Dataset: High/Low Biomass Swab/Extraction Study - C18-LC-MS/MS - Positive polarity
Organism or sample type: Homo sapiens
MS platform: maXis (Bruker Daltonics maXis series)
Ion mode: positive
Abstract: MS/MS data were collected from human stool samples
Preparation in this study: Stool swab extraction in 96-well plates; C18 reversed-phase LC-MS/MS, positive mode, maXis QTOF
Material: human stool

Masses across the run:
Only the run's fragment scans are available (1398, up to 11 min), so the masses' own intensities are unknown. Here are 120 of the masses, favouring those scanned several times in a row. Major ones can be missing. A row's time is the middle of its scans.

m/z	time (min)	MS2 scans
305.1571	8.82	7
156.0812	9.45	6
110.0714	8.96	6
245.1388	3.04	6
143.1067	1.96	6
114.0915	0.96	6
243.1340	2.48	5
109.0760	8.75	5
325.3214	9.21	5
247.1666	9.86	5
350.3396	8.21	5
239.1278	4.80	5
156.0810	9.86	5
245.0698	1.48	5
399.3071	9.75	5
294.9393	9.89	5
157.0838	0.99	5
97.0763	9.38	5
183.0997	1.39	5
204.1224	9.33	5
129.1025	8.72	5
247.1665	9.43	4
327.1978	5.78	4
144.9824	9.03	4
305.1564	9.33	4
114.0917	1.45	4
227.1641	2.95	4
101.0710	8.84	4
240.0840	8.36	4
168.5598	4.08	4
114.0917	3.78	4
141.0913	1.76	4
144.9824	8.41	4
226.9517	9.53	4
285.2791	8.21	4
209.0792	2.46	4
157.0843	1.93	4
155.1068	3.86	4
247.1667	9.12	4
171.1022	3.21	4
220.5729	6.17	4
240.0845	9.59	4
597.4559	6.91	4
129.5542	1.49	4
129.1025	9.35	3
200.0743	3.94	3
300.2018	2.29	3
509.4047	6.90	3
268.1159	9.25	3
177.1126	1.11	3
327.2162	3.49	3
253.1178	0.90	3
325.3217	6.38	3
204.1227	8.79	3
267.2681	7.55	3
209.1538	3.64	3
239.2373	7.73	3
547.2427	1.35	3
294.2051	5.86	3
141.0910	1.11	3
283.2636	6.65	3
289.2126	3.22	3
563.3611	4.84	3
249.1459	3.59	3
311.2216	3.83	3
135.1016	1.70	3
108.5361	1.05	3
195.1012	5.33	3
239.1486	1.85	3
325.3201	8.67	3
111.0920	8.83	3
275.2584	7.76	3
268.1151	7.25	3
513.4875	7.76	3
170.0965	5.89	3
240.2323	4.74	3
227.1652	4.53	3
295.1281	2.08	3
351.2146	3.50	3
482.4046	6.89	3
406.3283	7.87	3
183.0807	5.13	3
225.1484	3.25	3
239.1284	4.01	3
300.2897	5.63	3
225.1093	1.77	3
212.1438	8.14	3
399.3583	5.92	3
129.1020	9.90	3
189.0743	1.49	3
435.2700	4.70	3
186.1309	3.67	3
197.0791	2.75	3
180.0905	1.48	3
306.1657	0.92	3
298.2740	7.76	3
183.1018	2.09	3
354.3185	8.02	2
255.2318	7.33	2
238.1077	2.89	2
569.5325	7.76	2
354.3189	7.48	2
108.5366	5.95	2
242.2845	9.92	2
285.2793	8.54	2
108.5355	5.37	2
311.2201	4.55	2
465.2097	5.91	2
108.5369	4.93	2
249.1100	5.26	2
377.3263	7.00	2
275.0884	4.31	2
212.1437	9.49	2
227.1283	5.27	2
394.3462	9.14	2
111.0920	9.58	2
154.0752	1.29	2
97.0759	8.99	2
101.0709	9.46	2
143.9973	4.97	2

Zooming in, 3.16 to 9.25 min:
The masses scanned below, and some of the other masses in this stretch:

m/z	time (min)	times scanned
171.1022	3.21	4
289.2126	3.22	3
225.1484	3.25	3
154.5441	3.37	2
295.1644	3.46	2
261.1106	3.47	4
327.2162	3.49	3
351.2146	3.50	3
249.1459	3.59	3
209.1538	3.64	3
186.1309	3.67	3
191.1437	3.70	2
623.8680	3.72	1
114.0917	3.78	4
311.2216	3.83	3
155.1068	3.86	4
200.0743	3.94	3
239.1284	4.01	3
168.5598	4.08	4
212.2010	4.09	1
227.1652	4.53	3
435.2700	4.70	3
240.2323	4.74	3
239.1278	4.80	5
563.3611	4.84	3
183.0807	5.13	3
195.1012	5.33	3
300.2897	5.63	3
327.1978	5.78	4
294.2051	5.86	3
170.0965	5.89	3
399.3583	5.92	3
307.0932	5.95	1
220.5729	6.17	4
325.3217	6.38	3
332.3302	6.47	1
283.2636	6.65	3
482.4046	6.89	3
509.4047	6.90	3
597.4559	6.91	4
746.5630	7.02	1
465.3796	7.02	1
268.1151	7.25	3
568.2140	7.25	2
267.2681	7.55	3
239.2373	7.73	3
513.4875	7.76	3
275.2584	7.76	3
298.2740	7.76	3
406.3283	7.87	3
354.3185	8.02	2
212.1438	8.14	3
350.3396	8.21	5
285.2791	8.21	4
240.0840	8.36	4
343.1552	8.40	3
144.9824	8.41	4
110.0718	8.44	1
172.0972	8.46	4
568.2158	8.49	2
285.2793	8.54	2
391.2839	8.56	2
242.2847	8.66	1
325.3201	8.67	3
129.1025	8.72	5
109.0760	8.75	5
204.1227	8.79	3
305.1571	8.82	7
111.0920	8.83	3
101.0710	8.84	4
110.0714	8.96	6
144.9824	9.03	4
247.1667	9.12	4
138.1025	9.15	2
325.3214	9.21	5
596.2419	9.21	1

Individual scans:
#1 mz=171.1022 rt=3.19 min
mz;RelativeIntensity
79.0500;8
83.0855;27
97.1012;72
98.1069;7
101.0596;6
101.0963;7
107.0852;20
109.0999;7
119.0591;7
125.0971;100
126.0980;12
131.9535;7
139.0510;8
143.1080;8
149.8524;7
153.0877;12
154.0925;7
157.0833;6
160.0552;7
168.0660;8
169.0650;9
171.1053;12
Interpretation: Ion formula C9H15O3+; adduct and structure open. A better scan would help confirm this.
Peaks:
  143.1080 C8H15O2+ (CO lost)
  125.0971 C8H13O+ (CH2O2 lost)
  109.0999 C8H13+ (CH2O3 lost)
  107.0852 C8H11+ (CH2O2 + H2O lost)
  101.0963 C6H13O+ (C3H2O2 lost)
  101.0596 C5H9O2+ (C4H6O lost)
  97.1012 C7H13+ (C2H2O3 lost)
  83.0855 C6H11+ (C3H4O3 lost)

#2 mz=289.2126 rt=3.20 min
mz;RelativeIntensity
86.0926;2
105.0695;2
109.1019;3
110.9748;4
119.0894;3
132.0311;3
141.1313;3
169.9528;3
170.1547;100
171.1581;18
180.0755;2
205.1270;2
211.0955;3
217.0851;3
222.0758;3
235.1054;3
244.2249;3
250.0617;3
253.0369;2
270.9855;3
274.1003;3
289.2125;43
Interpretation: Candidate ion formulas, none certain: C14H29N2O4+, score 0.09.

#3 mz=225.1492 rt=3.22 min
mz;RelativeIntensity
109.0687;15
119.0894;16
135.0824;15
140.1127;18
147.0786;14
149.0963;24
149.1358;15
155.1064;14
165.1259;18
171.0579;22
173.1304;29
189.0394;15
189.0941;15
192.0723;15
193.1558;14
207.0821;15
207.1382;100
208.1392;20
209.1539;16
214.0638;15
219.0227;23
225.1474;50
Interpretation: Ion formula C13H21O3+; adduct and structure open. Some main peaks are unassigned, so the spectrum may be mixed.

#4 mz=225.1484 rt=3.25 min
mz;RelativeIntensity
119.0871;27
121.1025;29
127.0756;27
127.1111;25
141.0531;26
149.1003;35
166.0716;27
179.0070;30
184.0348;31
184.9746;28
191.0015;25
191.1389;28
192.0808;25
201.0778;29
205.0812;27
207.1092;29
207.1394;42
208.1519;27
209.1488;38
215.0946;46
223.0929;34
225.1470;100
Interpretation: Best ion formula, uncertain: C13H21O3+. Some main peaks are unassigned, so the spectrum may be mixed.

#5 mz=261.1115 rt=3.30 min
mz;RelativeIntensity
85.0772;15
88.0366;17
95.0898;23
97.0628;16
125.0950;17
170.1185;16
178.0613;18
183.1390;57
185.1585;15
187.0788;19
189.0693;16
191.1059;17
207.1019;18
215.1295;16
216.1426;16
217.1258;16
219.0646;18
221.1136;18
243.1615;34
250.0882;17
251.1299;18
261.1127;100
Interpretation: Best ion formula, uncertain: C13H18NaO4+. This ion alone may not settle the call. Some main peaks are unassigned, so the spectrum may be mixed.

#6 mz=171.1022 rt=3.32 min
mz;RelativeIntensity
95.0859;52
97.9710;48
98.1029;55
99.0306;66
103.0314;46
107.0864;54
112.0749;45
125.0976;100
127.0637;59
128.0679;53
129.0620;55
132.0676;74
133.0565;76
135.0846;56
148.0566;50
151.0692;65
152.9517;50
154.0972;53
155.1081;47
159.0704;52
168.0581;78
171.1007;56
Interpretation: Likely formula C9H14O3 ([M+H]+, ion C9H15O3+). Some main peaks are unassigned, so the spectrum may be mixed.

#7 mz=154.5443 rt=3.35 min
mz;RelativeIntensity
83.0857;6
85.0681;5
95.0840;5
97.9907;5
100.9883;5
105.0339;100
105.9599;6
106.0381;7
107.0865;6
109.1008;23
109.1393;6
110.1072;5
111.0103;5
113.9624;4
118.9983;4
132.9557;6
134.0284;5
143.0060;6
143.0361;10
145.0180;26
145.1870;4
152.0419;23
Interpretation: No confident match or formula.

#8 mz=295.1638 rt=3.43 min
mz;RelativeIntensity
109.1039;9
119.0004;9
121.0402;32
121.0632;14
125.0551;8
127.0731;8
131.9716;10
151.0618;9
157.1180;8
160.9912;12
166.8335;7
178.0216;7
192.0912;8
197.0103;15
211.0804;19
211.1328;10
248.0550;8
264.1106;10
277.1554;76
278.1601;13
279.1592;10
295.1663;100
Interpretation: Candidate ion formulas, none certain: C15H23N2O4+, score 0.41.

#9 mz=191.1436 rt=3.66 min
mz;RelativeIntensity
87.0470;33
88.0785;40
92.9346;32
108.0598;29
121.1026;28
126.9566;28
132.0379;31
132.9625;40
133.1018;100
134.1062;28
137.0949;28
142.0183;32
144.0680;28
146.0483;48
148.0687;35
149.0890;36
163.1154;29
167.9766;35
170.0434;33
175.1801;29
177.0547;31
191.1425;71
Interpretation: Best ion formula, uncertain: C13H19O+. Some main peaks are unassigned, so the spectrum may be mixed.

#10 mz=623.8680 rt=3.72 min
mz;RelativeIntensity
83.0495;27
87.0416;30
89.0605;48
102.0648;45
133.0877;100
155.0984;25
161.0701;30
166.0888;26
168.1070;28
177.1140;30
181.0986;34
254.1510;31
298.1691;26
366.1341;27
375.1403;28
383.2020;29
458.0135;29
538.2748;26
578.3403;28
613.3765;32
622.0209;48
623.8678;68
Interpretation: Low-mass fragments fit 102.0648 C3H8N3O+, 89.0605 C4H9O2+. Often a marker: 89.0605 (polyethylene glycol unit); isomers are possible.

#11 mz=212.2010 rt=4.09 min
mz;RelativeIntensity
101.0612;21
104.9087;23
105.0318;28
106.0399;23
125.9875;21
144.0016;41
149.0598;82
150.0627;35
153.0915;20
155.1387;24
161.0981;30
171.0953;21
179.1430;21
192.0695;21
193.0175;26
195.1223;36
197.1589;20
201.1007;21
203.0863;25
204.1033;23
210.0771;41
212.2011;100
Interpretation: No confident match or formula.

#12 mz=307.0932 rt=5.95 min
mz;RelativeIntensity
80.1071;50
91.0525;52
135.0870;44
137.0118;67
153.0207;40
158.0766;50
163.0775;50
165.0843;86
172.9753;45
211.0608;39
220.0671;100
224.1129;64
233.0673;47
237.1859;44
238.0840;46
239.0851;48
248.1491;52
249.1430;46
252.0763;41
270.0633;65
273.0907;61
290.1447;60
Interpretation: Best ion formula, uncertain: C17H16NaO4+. A better scan would help confirm this. Some main peaks are unassigned, so the spectrum may be mixed.

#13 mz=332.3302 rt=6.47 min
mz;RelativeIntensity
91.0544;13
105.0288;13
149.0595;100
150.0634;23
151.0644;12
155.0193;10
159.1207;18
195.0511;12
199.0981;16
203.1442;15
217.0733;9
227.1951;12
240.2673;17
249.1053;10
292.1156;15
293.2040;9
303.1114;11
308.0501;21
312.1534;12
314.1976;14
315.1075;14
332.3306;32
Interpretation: Best ion formula, uncertain: C23H42N+. A better scan would help confirm this. Some main peaks are unassigned, so the spectrum may be mixed.

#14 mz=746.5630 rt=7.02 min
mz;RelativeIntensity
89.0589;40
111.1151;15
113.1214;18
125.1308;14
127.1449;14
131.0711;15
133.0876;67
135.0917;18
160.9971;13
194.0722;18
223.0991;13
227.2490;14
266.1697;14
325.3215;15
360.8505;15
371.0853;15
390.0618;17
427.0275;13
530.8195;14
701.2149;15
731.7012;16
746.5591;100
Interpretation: Best ion formula, uncertain: C37H80NO13+. A better scan would help confirm this.

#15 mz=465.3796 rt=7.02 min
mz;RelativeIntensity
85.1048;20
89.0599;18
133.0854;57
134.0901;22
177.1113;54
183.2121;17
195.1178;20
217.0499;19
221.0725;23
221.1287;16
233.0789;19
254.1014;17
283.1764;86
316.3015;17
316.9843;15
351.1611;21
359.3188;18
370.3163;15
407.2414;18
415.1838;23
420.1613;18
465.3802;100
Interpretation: Best ion formula, uncertain: C25H53O7+.

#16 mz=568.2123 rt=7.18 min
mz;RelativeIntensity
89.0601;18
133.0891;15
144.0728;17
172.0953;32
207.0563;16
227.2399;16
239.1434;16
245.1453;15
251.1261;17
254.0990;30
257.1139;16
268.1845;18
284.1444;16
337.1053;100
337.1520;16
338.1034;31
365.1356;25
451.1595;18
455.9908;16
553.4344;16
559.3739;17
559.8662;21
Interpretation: Mass differences fit C8H13NO5 to 365.1356. Low-mass fragments fit 89.0601 C4H9O2+. Often a marker: 89.0601 (polyethylene glycol unit); isomers are possible.

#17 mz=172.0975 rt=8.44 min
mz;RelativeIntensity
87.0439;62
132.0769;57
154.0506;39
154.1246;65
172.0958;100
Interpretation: Best ion formula, uncertain: C8H14NO3+. A better scan would help confirm this.
Peaks:
  172.0958 precursor
  87.0439 C4H7O2+ (C4H7NO lost)

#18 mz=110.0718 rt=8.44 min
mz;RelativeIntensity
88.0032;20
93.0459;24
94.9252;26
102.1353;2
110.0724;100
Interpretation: Best ion formula, uncertain: C5H8N3+.

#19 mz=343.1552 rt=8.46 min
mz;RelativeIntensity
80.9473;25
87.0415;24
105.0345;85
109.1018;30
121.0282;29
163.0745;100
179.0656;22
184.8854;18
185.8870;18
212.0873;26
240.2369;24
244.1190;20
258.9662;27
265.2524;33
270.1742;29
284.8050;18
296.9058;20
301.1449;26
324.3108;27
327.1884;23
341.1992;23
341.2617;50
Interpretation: Best ion formula, uncertain: C20H23O5+. Some main peaks are unassigned, so the spectrum may be mixed.

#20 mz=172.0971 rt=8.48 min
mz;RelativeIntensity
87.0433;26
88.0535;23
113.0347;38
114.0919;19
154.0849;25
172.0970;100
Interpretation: Likely formula C8H13NO3 ([M+H]+, ion C8H14NO3+).
Possible structures for C8H13NO3 [M+H]+ (probability):
  0.09 Crotanecine, OCC1=CCN2CC(O)C(O)C12
  0.03 2-(2,6-dimethylmorpholin-3-yl)-2-oxoacetaldehyde, CC1CNC(C(=O)C=O)C(C)O1
  0.88 other
Peaks:
  172.0970 precursor
  154.0849 C8H12NO2+ (H2O lost)
  114.0919 C6H12NO+ (C2H2O2 lost)
  87.0433 C4H7O2+ (C4H7NO lost)

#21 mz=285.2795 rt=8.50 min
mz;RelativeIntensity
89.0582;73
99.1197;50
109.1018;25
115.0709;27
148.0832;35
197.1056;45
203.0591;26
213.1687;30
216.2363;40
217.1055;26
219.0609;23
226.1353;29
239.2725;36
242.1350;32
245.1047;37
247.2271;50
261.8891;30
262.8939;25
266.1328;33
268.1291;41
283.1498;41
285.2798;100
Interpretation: Best ion formula, uncertain: C18H37O2+. Some main peaks are unassigned, so the spectrum may be mixed.

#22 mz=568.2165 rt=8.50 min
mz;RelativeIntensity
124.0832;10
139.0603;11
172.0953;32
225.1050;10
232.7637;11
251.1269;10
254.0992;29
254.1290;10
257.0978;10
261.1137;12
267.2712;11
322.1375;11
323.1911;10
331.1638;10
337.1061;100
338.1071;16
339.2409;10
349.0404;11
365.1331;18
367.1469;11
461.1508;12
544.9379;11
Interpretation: Mass differences fit C8H13NO5 to 365.1331. Candidate ion formulas, none certain: C28H35NNaO10+, score 0.08.

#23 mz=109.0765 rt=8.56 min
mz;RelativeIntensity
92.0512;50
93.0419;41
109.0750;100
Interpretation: Best ion formula, uncertain: C6H9N2+. A better scan would help confirm this.

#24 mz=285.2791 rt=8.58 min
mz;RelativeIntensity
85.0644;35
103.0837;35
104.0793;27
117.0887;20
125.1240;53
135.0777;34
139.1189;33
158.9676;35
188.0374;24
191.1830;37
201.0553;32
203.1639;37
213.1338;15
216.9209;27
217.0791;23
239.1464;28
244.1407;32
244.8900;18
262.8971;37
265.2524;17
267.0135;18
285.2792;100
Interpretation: Best ion formula, uncertain: C18H37O2+. A better scan would help confirm this. Some main peaks are unassigned, so the spectrum may be mixed.

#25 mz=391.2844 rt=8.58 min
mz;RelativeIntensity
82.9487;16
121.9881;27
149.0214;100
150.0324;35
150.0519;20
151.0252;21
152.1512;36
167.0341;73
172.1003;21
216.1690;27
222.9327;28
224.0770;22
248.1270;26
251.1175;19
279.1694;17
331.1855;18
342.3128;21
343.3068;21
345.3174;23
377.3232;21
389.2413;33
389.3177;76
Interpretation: Best ion formula, uncertain: C24H39O4+. Some main peaks are unassigned, so the spectrum may be mixed.

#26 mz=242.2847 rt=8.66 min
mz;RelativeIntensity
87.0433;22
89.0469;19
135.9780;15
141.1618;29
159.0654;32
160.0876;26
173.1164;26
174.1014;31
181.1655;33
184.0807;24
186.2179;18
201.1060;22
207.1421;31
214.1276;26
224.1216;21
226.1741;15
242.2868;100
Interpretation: Best ion formula, uncertain: C16H36N+. Some main peaks are unassigned, so the spectrum may be mixed.

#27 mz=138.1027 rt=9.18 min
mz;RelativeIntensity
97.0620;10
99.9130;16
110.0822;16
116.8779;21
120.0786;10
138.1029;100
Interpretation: Best ion formula, uncertain: C7H12N3+. A better scan would help confirm this.

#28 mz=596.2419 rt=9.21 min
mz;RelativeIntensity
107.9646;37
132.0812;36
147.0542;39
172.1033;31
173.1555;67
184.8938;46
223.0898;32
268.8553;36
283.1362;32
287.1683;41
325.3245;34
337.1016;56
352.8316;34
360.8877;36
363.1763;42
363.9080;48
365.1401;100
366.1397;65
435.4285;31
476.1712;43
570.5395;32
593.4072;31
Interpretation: Low-mass fragments fit 132.0812 C9H10N+.

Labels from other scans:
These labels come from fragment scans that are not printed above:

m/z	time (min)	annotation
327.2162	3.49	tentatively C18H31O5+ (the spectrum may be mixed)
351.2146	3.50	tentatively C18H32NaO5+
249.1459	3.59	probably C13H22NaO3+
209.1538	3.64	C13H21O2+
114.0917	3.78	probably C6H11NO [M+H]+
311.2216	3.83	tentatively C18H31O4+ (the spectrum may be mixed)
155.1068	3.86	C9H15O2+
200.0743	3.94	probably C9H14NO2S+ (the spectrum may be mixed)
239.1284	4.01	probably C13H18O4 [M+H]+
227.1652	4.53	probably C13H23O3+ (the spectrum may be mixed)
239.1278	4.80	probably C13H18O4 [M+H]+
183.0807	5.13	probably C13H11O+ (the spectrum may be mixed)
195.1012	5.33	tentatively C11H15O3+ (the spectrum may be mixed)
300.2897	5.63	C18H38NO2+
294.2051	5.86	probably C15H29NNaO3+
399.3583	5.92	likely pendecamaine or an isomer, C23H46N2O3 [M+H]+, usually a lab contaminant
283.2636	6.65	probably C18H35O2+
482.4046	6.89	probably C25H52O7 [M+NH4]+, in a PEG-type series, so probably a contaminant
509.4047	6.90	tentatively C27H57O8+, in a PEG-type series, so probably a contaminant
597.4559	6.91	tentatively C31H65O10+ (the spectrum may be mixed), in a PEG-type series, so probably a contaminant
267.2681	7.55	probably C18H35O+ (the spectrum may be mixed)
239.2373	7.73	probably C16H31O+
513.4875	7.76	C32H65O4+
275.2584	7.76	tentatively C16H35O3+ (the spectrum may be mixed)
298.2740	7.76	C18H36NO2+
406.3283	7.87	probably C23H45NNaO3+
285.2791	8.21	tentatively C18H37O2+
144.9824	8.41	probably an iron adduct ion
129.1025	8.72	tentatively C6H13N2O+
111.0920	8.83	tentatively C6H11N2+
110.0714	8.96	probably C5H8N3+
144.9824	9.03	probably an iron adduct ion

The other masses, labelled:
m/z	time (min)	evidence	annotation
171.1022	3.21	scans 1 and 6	probably C9H14O3 [M+H]+ (the spectrum may be mixed)
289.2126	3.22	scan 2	unlabelled
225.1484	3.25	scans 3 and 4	probably C13H21O3+ (the spectrum may be mixed)
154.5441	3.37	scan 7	unlabelled
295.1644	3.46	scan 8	unlabelled
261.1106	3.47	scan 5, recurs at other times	tentatively C13H18NaO4+ (the spectrum may be mixed) (perhaps background, or a peak's tail)
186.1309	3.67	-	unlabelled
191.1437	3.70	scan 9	tentatively C13H19O+ (the spectrum may be mixed)
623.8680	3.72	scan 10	unlabelled
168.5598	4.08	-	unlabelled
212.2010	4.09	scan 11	unlabelled
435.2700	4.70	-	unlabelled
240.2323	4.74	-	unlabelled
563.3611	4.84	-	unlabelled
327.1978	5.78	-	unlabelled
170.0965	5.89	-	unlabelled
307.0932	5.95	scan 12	tentatively C17H16NaO4+ (the spectrum may be mixed)
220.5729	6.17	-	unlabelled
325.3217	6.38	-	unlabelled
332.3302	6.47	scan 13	tentatively C23H42N+ (the spectrum may be mixed)
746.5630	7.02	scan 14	tentatively C37H80NO13+
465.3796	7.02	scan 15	tentatively C25H53O7+, in a PEG-type series, so probably a contaminant
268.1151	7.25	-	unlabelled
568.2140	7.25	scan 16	unlabelled
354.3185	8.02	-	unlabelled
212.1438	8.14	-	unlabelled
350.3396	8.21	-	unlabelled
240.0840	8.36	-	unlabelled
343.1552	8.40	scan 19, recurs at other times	tentatively C20H23O5+ (the spectrum may be mixed) (perhaps background, or a peak's tail)
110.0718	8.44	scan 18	tentatively C5H8N3+
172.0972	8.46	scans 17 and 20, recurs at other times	probably C8H13NO3 [M+H]+ (perhaps background, or a peak's tail)
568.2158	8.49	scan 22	unlabelled
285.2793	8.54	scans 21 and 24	tentatively C18H37O2+ (the spectrum may be mixed)
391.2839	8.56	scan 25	tentatively C24H39O4+ (the spectrum may be mixed)
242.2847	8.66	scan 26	tentatively C16H36N+ (the spectrum may be mixed)
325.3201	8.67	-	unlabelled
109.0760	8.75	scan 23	tentatively C6H9N2+
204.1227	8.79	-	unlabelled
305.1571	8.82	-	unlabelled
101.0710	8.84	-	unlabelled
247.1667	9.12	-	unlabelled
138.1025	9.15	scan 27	tentatively C7H12N3+
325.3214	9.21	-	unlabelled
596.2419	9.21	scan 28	unlabelled